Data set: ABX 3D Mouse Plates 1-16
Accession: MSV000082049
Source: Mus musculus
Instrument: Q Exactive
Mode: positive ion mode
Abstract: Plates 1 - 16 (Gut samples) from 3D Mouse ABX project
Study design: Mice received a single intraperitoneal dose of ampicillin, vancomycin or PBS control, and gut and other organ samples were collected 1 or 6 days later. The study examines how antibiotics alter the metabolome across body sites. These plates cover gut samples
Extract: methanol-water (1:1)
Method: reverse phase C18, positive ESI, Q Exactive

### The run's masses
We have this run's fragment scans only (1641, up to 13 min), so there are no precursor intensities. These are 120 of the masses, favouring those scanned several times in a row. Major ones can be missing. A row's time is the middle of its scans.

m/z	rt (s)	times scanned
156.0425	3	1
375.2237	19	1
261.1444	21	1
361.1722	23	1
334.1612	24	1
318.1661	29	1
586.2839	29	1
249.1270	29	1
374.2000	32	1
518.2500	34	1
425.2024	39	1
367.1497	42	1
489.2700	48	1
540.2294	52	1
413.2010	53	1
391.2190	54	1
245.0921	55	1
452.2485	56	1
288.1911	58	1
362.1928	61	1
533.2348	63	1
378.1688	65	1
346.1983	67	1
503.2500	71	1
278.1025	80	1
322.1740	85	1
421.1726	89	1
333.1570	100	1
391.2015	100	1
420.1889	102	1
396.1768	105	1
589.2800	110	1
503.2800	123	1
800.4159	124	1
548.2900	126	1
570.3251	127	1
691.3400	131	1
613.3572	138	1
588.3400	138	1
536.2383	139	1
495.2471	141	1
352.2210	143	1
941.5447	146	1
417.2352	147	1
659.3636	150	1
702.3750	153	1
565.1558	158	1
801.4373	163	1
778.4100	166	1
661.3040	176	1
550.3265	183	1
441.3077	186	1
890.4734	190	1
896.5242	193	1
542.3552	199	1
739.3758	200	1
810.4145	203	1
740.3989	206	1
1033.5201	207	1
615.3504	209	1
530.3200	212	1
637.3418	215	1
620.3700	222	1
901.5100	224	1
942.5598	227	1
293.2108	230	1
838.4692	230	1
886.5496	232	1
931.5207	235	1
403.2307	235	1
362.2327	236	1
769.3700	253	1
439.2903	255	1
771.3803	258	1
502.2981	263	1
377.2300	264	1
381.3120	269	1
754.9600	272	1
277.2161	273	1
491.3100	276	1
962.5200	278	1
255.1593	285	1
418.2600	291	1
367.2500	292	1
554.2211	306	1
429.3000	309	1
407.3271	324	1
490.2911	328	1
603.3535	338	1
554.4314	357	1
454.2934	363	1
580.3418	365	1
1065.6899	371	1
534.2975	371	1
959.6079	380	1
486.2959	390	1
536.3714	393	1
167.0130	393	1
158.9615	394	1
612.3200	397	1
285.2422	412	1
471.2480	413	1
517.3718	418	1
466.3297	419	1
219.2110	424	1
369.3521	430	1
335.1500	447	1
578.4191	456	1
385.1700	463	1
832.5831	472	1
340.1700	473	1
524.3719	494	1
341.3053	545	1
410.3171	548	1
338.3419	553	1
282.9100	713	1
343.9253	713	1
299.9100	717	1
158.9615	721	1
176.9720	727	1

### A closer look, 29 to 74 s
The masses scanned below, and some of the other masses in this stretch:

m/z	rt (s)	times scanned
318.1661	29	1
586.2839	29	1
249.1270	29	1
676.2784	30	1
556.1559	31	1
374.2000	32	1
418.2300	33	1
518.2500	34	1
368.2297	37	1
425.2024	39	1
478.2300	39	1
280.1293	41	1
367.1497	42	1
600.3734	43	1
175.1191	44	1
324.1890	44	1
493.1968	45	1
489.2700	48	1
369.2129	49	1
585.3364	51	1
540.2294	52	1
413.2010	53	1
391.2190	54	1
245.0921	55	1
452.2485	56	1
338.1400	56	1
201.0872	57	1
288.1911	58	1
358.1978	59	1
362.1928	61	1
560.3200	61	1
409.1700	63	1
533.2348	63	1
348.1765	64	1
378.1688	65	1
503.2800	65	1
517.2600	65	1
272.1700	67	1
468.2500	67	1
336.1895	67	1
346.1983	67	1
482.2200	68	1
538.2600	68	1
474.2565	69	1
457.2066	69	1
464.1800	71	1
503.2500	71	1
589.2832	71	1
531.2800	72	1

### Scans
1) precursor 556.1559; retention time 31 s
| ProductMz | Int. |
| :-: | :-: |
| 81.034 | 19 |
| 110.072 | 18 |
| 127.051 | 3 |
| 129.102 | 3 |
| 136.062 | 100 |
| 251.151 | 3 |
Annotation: Ion formula C20H27N7O10P+; adduct and structure open. (p = 0.97).
Fragment ions: 81.034: C5H5O+; 110.072: C5H8N3+; 136.062: C5H6N5+

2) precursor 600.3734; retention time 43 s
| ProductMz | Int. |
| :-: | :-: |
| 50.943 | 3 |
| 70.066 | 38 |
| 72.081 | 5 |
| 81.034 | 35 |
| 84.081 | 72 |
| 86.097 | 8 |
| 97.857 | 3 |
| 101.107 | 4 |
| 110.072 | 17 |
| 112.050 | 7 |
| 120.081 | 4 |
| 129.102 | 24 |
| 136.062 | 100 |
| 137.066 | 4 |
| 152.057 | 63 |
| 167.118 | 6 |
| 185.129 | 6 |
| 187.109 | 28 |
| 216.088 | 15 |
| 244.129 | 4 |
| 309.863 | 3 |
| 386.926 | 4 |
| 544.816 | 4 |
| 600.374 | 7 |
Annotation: Best ion formula, uncertain: C27H50N7O8+. This spectrum alone may not be enough to confirm it. (p = 0.55).
Fragment ions: 70.066: C4H8N+; 72.081: C4H10N+; 81.034: C5H5O+; 84.081: C5H10N+; 86.097: C5H12N+; 110.072: C5H8N3+; 112.050: C4H6N3O+; 129.102: C6H13N2O+; 136.062: C5H6N5+; 152.057: C5H6N5O+; 167.118: C9H15N2O+; 185.129: C9H17N2O2+; 187.109: C8H15N2O3+; 216.088: C10H10N5O+; 244.129: C10H18N3O4+; 600.374: C27H50N7O8+ precursor

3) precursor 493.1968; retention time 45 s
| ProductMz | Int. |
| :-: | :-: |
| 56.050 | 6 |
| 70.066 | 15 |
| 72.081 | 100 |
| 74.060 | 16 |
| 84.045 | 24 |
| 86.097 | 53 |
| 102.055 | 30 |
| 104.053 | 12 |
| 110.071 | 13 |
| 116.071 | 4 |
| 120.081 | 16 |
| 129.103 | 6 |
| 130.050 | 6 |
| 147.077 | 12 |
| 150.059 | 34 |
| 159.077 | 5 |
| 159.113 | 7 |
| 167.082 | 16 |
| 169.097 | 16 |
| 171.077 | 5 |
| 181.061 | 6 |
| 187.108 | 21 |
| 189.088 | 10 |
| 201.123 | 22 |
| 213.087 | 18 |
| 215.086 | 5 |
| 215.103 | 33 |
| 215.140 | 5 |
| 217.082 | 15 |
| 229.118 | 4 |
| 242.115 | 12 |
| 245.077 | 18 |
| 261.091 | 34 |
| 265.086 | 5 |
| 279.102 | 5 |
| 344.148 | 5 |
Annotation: By mass alone: 171.077 C7H11N2O3+, 169.097 C8H13N2O2+, 167.082 C8H11N2O2+, 159.113 C7H15N2O2+, 159.077 C6H11N2O3+, 147.077 C5H11N2O3+, 130.050 C5H8NO3+, 129.103 C6H13N2O+, 120.081 C8H10N+, 110.071 C5H8N3+, 102.055 C4H8NO2+, 86.097 C5H12N+, 84.045 C4H6NO+, 74.060 C3H8NO+, 72.081 C4H10N+, 70.066 C4H8N+, 56.050 C3H6N+. Candidate ion formulas, none certain: C19H33N4O9S+, score 0.29. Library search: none.

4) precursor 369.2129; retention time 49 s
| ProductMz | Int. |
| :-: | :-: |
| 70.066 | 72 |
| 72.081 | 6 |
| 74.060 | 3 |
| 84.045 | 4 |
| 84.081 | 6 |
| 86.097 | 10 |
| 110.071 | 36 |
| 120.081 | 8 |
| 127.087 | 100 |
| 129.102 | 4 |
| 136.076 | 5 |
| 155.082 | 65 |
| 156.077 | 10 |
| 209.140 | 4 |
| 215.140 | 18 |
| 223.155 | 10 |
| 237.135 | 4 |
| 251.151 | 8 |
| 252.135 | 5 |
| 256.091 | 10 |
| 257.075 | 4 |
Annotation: Likely formula C17H28N4O5 ([M+H]+, ion C17H29N4O5+). (p = 0.96).
Fragment ions: 70.066: C4H8N+; 72.081: C4H10N+; 84.081: C5H10N+; 86.097: C5H12N+; 110.071: C5H8N3+; 120.081: C8H10N+; 127.087: C6H11N2O+; 136.076: C8H10NO+; 155.082: C7H11N2O2+; 156.077: C6H10N3O2+; 215.140: C10H19N2O3+; 223.155: C11H19N4O+; 251.151: C12H19N4O2+; 252.135: C12H18N3O3+
Chance of each structure for C17H28N4O5 [M+H]+: CC(C)C(NC(=O)C1CCCN1C(=O)C1CCCN1C(=O)CN)C(=O)O (in silico) (0.22); not listed (0.78)

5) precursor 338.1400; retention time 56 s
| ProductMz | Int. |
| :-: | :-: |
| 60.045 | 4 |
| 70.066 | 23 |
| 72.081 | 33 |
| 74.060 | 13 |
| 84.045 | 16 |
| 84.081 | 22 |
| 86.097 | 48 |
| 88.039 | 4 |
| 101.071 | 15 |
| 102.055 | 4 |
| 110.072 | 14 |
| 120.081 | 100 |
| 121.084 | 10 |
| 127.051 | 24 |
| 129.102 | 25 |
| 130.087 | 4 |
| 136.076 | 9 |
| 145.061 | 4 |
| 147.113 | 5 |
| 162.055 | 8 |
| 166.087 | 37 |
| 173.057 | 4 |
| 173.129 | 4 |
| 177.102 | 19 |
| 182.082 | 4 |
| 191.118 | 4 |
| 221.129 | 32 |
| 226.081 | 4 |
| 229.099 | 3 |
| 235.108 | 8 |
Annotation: By mass alone: 136.076 C8H10NO+, 129.102 C6H13N2O+, 127.051 C5H7N2O2+, 120.081 C8H10N+, 110.072 C5H8N3+, 101.071 C4H9N2O+, 86.097 C5H12N+, 84.081 C5H10N+, 84.045 C4H6NO+, 74.060 C3H8NO+, 72.081 C4H10N+, 70.066 C4H8N+. No formula scored well. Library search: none.

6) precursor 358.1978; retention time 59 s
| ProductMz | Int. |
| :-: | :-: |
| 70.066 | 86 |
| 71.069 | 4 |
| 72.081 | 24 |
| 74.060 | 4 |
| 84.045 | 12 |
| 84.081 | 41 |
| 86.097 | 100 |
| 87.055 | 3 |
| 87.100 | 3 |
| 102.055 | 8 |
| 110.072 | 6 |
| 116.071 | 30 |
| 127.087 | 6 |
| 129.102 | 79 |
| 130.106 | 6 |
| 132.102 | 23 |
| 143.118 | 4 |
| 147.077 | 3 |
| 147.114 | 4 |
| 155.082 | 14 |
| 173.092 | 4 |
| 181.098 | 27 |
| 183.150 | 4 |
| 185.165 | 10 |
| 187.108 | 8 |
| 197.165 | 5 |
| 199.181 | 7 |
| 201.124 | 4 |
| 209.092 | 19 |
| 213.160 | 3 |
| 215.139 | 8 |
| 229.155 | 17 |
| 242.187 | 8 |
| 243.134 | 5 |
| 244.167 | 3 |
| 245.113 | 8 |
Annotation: Likely formula C16H27N3O6 ([M+H]+, ion C16H28N3O6+). (p = 0.96).
Fragment ions: 70.066: C4H8N+; 72.081: C4H10N+; 74.060: C3H8NO+; 84.045: C4H6NO+; 84.081: C5H10N+; 86.097: C5H12N+; 102.055: C4H8NO2+; 110.072: C5H8N3+; 116.071: C5H10NO2+; 127.087: C6H11N2O+; 129.102: C6H13N2O+; 132.102: C6H14NO2+; 147.114: C6H15N2O2+; 155.082: C7H11N2O2+; 181.098: C9H13N2O2+; 183.150: C10H19N2O+; 185.165: C10H21N2O+; 187.108: C8H15N2O3+; 197.165: C11H21N2O+; 199.181: C11H23N2O+; 201.124: C9H17N2O3+; 209.092: C10H13N2O3+; 215.139: C10H19N2O3+; 229.155: C11H21N2O3+; 242.187: C12H24N3O2+; 243.134: C11H19N2O4+; 245.113: C10H17N2O5+
Chance of each structure for C16H27N3O6 [M+H]+: Pro-Glu-Ile, CCC(C)C(NC(=O)C(CCC(=O)O)NC(=O)C1CCCN1)C(=O)O (0.12); Glu-Ile-Pro, CCC(C)C(NC(=O)C(N)CCC(=O)O)C(=O)N1CCCC1C(=O)O (0.03); not listed (0.85)

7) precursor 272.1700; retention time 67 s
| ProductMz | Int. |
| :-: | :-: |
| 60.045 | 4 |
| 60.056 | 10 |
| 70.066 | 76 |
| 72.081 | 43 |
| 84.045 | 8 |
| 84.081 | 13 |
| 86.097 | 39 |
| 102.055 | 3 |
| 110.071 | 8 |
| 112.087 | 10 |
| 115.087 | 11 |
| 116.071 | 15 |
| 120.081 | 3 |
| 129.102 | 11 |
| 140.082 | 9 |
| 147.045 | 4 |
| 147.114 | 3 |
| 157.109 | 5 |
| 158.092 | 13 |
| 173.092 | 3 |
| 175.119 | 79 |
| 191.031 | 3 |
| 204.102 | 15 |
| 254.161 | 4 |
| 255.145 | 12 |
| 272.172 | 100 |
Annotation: By mass alone: 158.092 C6H12N3O2+, 140.082 C6H10N3O+, 129.102 C6H13N2O+, 116.071 C5H10NO2+, 115.087 C5H11N2O+, 112.087 C5H10N3+, 110.071 C5H8N3+, 86.097 C5H12N+, 84.081 C5H10N+, 84.045 C4H6NO+, 72.081 C4H10N+, 70.066 C4H8N+. No formula scored well. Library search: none.

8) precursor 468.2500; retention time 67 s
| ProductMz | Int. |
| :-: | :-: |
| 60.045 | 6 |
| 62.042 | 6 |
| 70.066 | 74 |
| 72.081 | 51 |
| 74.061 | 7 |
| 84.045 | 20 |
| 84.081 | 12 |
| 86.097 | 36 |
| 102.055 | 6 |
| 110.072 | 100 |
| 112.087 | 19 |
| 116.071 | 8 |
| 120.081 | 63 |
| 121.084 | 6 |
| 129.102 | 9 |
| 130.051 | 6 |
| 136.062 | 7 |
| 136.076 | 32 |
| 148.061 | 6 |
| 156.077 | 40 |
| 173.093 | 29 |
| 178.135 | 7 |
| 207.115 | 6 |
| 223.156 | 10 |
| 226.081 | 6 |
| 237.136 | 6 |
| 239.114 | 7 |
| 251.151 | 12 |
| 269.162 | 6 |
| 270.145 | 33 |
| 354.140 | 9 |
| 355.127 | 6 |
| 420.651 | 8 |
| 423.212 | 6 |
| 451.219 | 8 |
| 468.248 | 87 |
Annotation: Candidate ion formulas, none certain: C26H34N3O5+, score 0.69. If right, neutral C26H33N3O5, [M+H]+. Under C26H34N3O5+: fragment formulas: 270.145 C12H20N3O4+, 178.135 C10H16N3+, 173.093 C7H13N2O3+, 156.077 C6H10N3O2+, 148.061 C5H10NO4+, 136.076 C8H10NO+, 130.051 C5H8NO3+, 129.102 C6H13N2O+, 120.081 C8H10N+, 116.071 C5H10NO2+, 112.087 C5H10N3+, 110.072 C5H8N3+, 102.055 C4H8NO2+, 86.097 C5H12N+, 84.081 C5H10N+, 84.045 C4H6NO+, 74.061 C3H8NO+, 72.081 C4H10N+, 70.066 C4H8N+, 60.045 C2H6NO+. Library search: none.

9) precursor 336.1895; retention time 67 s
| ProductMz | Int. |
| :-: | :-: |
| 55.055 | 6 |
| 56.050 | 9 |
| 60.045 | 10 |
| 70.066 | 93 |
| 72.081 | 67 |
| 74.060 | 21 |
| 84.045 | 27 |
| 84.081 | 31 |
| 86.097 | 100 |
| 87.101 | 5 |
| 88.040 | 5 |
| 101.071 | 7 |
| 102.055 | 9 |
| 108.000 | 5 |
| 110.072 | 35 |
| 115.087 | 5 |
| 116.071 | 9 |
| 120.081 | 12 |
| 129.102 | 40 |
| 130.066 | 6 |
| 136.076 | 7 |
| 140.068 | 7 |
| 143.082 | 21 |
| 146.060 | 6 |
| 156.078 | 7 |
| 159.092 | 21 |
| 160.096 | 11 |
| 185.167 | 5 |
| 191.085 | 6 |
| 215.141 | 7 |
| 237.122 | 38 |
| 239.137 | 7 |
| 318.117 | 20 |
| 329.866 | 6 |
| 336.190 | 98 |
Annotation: Tentatively Pro-Val-Val, CC(C)C(NC(=O)C(NC(=O)C1CCCN1)C(C)C)C(=O)O or a related isomer (C15H27N3O4, [M+Na]+). This ion alone may not settle the call. (p = 0.56).
Fragment ions: 55.055: C4H7+; 56.050: C3H6N+; 60.045: C2H6NO+; 70.066: C4H8N+; 72.081: C4H10N+; 74.060: C3H8NO+; 84.045: C4H6NO+; 84.081: C5H10N+; 86.097: C5H12N+; 88.040: C3H6NO2+; 101.071: C4H9N2O+; 102.055: C4H8NO2+; 110.072: C5H8N3+; 115.087: C5H11N2O+; 116.071: C5H10NO2+; 120.081: C8H10N+; 129.102: C6H13N2O+; 130.066: C9H8N+; 136.076: C8H10NO+; 140.068: C5H11NNaO2+; 143.082: C6H11N2O2+; 146.060: C9H8NO+; 156.078: C9H11NNa+; 159.092: C10H11N2+; 215.141: C13H20NaO+; 237.122: C10H18N2NaO3+ (loss of C5H9NO); 239.137: C10H20N2NaO3+ (loss of C5H7NO); 336.190: C15H27N3NaO4+ precursor

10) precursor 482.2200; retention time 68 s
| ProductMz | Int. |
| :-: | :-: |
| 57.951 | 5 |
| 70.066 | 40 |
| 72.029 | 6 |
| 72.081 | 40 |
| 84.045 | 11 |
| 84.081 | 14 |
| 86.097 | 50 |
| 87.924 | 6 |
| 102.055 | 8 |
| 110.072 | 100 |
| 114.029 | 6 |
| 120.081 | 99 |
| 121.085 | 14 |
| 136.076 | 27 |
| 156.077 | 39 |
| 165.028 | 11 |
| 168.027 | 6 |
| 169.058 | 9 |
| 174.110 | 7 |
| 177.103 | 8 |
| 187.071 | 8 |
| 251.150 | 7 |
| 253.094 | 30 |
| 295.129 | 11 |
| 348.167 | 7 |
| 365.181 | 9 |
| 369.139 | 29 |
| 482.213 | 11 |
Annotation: By mass alone: 156.077 C6H10N3O2+, 136.076 C8H10NO+, 120.081 C8H10N+, 110.072 C5H8N3+, 102.055 C4H8NO2+, 86.097 C5H12N+, 84.081 C5H10N+, 84.045 C4H6NO+, 72.081 C4H10N+, 70.066 C4H8N+. No formula scored well. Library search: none.

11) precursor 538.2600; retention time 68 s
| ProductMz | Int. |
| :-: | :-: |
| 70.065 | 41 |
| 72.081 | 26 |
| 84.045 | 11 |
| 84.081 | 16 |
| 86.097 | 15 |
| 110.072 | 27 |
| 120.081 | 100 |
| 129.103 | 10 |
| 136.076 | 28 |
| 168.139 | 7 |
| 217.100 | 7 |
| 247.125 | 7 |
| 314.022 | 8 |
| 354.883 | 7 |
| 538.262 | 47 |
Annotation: By mass alone: 136.076 C8H10NO+, 129.103 C6H13N2O+, 120.081 C8H10N+, 110.072 C5H8N3+, 86.097 C5H12N+, 84.081 C5H10N+, 84.045 C4H6NO+, 72.081 C4H10N+, 70.065 C4H8N+. No formula scored well. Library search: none.

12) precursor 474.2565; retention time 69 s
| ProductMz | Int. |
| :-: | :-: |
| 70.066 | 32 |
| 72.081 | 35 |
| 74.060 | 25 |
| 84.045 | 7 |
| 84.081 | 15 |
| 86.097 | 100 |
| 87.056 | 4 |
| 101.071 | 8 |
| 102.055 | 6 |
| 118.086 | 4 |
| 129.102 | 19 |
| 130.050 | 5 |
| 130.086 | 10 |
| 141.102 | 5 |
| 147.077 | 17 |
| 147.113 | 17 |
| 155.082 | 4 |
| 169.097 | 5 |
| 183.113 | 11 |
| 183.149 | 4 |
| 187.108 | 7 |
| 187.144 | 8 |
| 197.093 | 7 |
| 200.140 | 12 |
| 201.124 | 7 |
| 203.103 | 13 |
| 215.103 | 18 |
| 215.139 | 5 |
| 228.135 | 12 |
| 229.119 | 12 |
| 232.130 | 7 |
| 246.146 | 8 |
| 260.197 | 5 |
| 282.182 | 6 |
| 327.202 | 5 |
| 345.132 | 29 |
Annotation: Best ion formula, uncertain: C20H36N5O8+. A better scan would help confirm this. (p = 0.72).
Fragment ions: 70.066: C4H8N+; 72.081: C4H10N+; 74.060: C3H8NO+; 84.045: C4H6NO+; 84.081: C5H10N+; 86.097: C5H12N+; 87.056: C3H7N2O+; 101.071: C4H9N2O+; 102.055: C4H8NO2+; 118.086: C5H12NO2+; 129.102: C6H13N2O+; 130.050: C5H8NO3+; 130.086: C6H12NO2+; 141.102: C7H13N2O+; 147.077: C5H11N2O3+; 147.113: C6H15N2O2+; 155.082: C7H11N2O2+; 169.097: C8H13N2O2+; 183.113: C9H15N2O2+; 183.149: C10H19N2O+; 187.108: C8H15N2O3+; 187.144: C9H19N2O2+; 197.093: C9H13N2O3+; 200.140: C9H18N3O2+; 201.124: C9H17N2O3+; 203.103: C8H15N2O4+; 215.103: C9H15N2O4+; 215.139: C10H19N2O3+; 228.135: C10H18N3O3+; 229.119: C10H17N2O4+; 232.130: C9H18N3O4+; 246.146: C10H20N3O4+; 260.197: C12H26N3O3+; 282.182: C14H24N3O3+; 345.132: C17H19N3O5+•

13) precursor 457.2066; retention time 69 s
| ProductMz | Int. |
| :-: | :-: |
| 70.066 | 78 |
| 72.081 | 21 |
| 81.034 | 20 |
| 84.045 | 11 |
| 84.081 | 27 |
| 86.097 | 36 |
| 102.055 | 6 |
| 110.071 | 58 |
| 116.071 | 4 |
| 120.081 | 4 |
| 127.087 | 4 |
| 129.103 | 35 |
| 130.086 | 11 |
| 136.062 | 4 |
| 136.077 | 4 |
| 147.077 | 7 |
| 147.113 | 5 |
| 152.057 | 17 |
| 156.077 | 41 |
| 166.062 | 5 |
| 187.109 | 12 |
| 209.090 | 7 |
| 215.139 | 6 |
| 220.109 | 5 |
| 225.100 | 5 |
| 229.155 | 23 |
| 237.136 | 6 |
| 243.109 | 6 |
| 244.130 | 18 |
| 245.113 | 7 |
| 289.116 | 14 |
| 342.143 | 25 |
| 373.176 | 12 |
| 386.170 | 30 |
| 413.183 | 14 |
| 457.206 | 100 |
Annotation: Likely formula C21H30N4O6 ([M+Na]+, ion C21H30N4NaO6+). (p = 0.88).
Fragment ions: 70.066: C4H8N+; 72.081: C4H10N+; 81.034: C5H5O+; 84.045: C4H6NO+; 84.081: C5H10N+; 86.097: C5H12N+; 102.055: C4H8NO2+; 110.071: C5H8N3+; 116.071: C5H10NO2+; 120.081: C8H10N+; 127.087: C6H11N2O+; 129.103: C6H13N2O+; 130.086: C6H12NO2+; 136.077: C8H10NO+; 147.077: C5H11N2O3+; 147.113: C6H15N2O2+; 156.077: C6H10N3O2+; 166.062: C7H8N3O2+; 187.109: C8H15N2O3+; 209.090: C8H14N2NaO3+; 215.139: C10H19N2O3+; 220.109: C11H14N3O2+; 225.100: C12H14N2NaO+; 229.155: C11H21N2O3+; 243.109: C9H15N4O4+; 244.130: C10H18N3O4+; 245.113: C10H17N2O5+; 289.116: C13H18N2NaO4+; 342.143: C16H21N3NaO4+; 373.176: C20H25N2O5+ (loss of CH5N2NaO); 386.170: C18H25N3NaO5+ (loss of C3H5NO); 457.206: C21H30N4NaO6+ precursor
Chance of each structure for C21H30N4O6 [M+Na]+: CC(NC(=O)C1CCCN1C(=O)C(NC(=O)C(N)Cc1ccccc1)C(C)O)C(=O)O (in silico) (0.08); CC(NC(=O)C1CCCN1C(=O)C(Cc1ccccc1)NC(=O)C(N)C(C)O)C(=O)O (in silico) (0.05); not listed (0.87)

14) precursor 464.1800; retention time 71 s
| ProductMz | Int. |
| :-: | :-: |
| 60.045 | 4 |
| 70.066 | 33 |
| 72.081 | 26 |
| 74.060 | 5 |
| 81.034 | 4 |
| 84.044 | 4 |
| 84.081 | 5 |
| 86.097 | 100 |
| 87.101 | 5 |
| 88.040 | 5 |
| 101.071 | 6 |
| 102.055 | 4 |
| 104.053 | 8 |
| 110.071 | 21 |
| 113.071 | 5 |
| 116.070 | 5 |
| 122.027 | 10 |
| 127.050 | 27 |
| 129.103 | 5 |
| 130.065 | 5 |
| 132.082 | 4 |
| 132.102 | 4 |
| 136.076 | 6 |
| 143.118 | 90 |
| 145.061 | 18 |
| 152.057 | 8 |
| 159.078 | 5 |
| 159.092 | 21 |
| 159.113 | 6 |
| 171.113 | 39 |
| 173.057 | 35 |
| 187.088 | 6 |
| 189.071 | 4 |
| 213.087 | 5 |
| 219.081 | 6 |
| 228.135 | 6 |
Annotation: Ion formula C20H31KN3O7+; adduct and structure open. This ion alone may not settle the call. (p = 0.91).
Fragment ions: 60.045: C2H6NO+; 70.066: C4H8N+; 72.081: C4H10N+; 74.060: C3H8NO+; 84.044: C4H6NO+; 84.081: C5H10N+; 86.097: C5H12N+; 88.040: C3H6NO2+; 101.071: C4H9N2O+; 102.055: C4H8NO2+; 110.071: C5H8N3+; 113.071: C5H9N2O+; 116.070: C5H10NO2+; 127.050: C5H7N2O2+; 129.103: C6H13N2O+; 130.065: C9H8N+; 132.082: C9H10N+; 132.102: C6H14NO2+; 136.076: C8H10NO+; 143.118: C7H15N2O+; 145.061: C5H9N2O3+; 159.092: C10H11N2+; 159.113: C7H15N2O2+; 171.113: C8H15N2O2+; 173.057: C6H9N2O4+; 189.071: C15H9+; 213.087: C9H13N2O4+; 219.081: C16H11O+; 228.135: C10H18N3O3+

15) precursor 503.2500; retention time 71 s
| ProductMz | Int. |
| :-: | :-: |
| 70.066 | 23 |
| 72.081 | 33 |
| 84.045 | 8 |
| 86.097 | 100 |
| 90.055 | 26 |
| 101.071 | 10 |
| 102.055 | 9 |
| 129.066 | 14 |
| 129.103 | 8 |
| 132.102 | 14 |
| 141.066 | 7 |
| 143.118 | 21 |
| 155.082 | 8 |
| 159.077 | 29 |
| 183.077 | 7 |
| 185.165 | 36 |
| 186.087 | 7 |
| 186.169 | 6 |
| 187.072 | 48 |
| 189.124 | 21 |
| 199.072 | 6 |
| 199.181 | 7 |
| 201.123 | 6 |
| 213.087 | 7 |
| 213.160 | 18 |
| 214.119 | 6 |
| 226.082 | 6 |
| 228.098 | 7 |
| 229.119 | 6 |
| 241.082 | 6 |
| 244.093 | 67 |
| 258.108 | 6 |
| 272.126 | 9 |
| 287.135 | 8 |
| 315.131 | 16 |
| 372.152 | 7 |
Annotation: By mass alone: 159.077 C6H11N2O3+, 155.082 C7H11N2O2+, 143.118 C7H15N2O+, 141.066 C6H9N2O2+, 132.102 C6H14NO2+, 129.103 C6H13N2O+, 129.066 C5H9N2O2+, 102.055 C4H8NO2+, 101.071 C4H9N2O+, 90.055 C3H8NO2+, 86.097 C5H12N+, 84.045 C4H6NO+, 72.081 C4H10N+, 70.066 C4H8N+. Candidate ion formulas, none certain: C25H35N4O7+, score 0.23. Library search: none.

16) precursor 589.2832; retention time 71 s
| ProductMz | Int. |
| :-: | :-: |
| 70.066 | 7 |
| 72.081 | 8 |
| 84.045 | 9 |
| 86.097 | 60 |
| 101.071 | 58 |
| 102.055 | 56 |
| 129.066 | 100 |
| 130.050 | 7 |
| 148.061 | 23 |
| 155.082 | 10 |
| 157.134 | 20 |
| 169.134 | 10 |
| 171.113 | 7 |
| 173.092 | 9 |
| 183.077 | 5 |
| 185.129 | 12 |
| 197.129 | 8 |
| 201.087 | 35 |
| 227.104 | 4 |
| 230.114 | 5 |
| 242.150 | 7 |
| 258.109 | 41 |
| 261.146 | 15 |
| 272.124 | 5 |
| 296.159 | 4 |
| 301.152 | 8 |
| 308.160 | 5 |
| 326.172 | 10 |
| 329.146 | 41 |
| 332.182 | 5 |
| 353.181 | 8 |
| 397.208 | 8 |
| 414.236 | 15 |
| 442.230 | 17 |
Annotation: Likely formula C24H40N6O11 ([M+H]+, ion C24H41N6O11+). (p = 0.90).
Fragment ions: 70.066: C4H8N+; 72.081: C4H10N+; 84.045: C4H6NO+; 86.097: C5H12N+; 101.071: C4H9N2O+; 102.055: C4H8NO2+; 129.066: C5H9N2O2+; 130.050: C5H8NO3+; 148.061: C5H10NO4+; 155.082: C7H11N2O2+; 157.134: C8H17N2O+; 169.134: C9H17N2O+; 171.113: C8H15N2O2+; 173.092: C7H13N2O3+; 183.077: C8H11N2O3+; 185.129: C9H17N2O2+; 197.129: C10H17N2O2+; 201.087: C8H13N2O4+; 230.114: C9H16N3O4+; 242.150: C11H20N3O3+; 258.109: C10H16N3O5+; 272.124: C11H18N3O5+; 301.152: C12H21N4O5+; 326.172: C15H24N3O5+; 332.182: C14H26N3O6+; 353.181: C15H29O9+; 414.236: C18H32N5O6+

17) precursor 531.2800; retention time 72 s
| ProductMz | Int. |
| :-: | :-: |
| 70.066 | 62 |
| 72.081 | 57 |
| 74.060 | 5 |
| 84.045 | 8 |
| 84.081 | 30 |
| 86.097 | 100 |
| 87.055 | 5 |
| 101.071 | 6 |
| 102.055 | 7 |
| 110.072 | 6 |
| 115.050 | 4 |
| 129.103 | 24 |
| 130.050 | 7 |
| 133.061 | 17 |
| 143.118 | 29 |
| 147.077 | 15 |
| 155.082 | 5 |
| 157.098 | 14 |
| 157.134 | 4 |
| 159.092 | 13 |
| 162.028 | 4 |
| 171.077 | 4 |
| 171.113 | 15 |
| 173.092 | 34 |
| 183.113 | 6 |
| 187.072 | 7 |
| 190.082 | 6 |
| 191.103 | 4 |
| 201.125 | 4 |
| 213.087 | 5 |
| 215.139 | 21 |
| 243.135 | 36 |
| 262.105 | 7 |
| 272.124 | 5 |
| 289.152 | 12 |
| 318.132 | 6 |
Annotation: By mass alone: 173.092 C7H13N2O3+, 171.113 C8H15N2O2+, 159.092 C10H11N2+, 157.098 C7H13N2O2+, 155.082 C7H11N2O2+, 147.077 C5H11N2O3+, 143.118 C7H15N2O+, 130.050 C5H8NO3+, 129.103 C6H13N2O+, 110.072 C5H8N3+, 102.055 C4H8NO2+, 101.071 C4H9N2O+, 87.055 C3H7N2O+, 86.097 C5H12N+, 84.081 C5H10N+, 84.045 C4H6NO+, 74.060 C3H8NO+, 72.081 C4H10N+, 70.066 C4H8N+. No formula scored well. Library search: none.

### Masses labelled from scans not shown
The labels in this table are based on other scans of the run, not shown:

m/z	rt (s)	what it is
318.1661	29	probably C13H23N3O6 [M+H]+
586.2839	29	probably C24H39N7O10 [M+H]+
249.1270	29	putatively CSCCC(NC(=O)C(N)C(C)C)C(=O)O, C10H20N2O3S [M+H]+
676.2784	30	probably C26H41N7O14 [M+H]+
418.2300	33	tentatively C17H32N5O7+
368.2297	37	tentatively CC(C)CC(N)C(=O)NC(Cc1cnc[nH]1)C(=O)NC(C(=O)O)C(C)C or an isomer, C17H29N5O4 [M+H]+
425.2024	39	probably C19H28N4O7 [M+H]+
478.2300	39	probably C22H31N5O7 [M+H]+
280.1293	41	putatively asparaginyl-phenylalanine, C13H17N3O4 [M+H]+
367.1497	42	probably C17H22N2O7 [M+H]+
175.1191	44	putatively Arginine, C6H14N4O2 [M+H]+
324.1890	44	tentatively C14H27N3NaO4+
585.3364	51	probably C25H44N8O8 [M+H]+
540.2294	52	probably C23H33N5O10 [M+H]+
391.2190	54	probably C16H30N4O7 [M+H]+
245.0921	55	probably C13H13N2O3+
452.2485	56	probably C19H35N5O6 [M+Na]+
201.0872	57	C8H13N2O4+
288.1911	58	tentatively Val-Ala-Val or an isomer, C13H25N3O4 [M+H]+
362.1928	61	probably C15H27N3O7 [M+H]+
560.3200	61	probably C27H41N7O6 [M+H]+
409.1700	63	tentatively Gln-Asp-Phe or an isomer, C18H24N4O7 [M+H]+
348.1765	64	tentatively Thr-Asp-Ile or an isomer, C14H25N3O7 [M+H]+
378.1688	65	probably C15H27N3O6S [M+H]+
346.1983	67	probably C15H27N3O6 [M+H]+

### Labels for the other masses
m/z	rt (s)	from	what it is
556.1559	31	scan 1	C20H27N7O10P+
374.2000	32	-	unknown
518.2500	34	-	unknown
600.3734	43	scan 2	tentatively C27H50N7O8+
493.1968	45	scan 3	unknown
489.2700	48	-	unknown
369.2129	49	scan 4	probably C17H28N4O5 [M+H]+
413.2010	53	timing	probably [M+Na]+ of the molecule that gives 391.2190 (C16H30N4O7)
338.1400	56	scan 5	unknown
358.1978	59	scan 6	probably C16H27N3O6 [M+H]+
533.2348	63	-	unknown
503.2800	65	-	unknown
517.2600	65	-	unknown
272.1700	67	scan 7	unknown
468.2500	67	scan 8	unknown
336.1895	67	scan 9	tentatively Pro-Val-Val or an isomer, C15H27N3O4 [M+Na]+
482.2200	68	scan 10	unknown
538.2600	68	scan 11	unknown
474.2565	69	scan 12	tentatively C20H36N5O8+
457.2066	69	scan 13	probably C21H30N4O6 [M+Na]+
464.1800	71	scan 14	probably C20H31KN3O7+
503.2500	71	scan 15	unknown
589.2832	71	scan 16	probably C24H40N6O11 [M+H]+
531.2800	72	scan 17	unknown

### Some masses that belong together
- At 54 s, 2 masses probably come from one molecule, C16H30N4O7: 391.2190 [M+H]+ and 413.2010 [M+Na]+.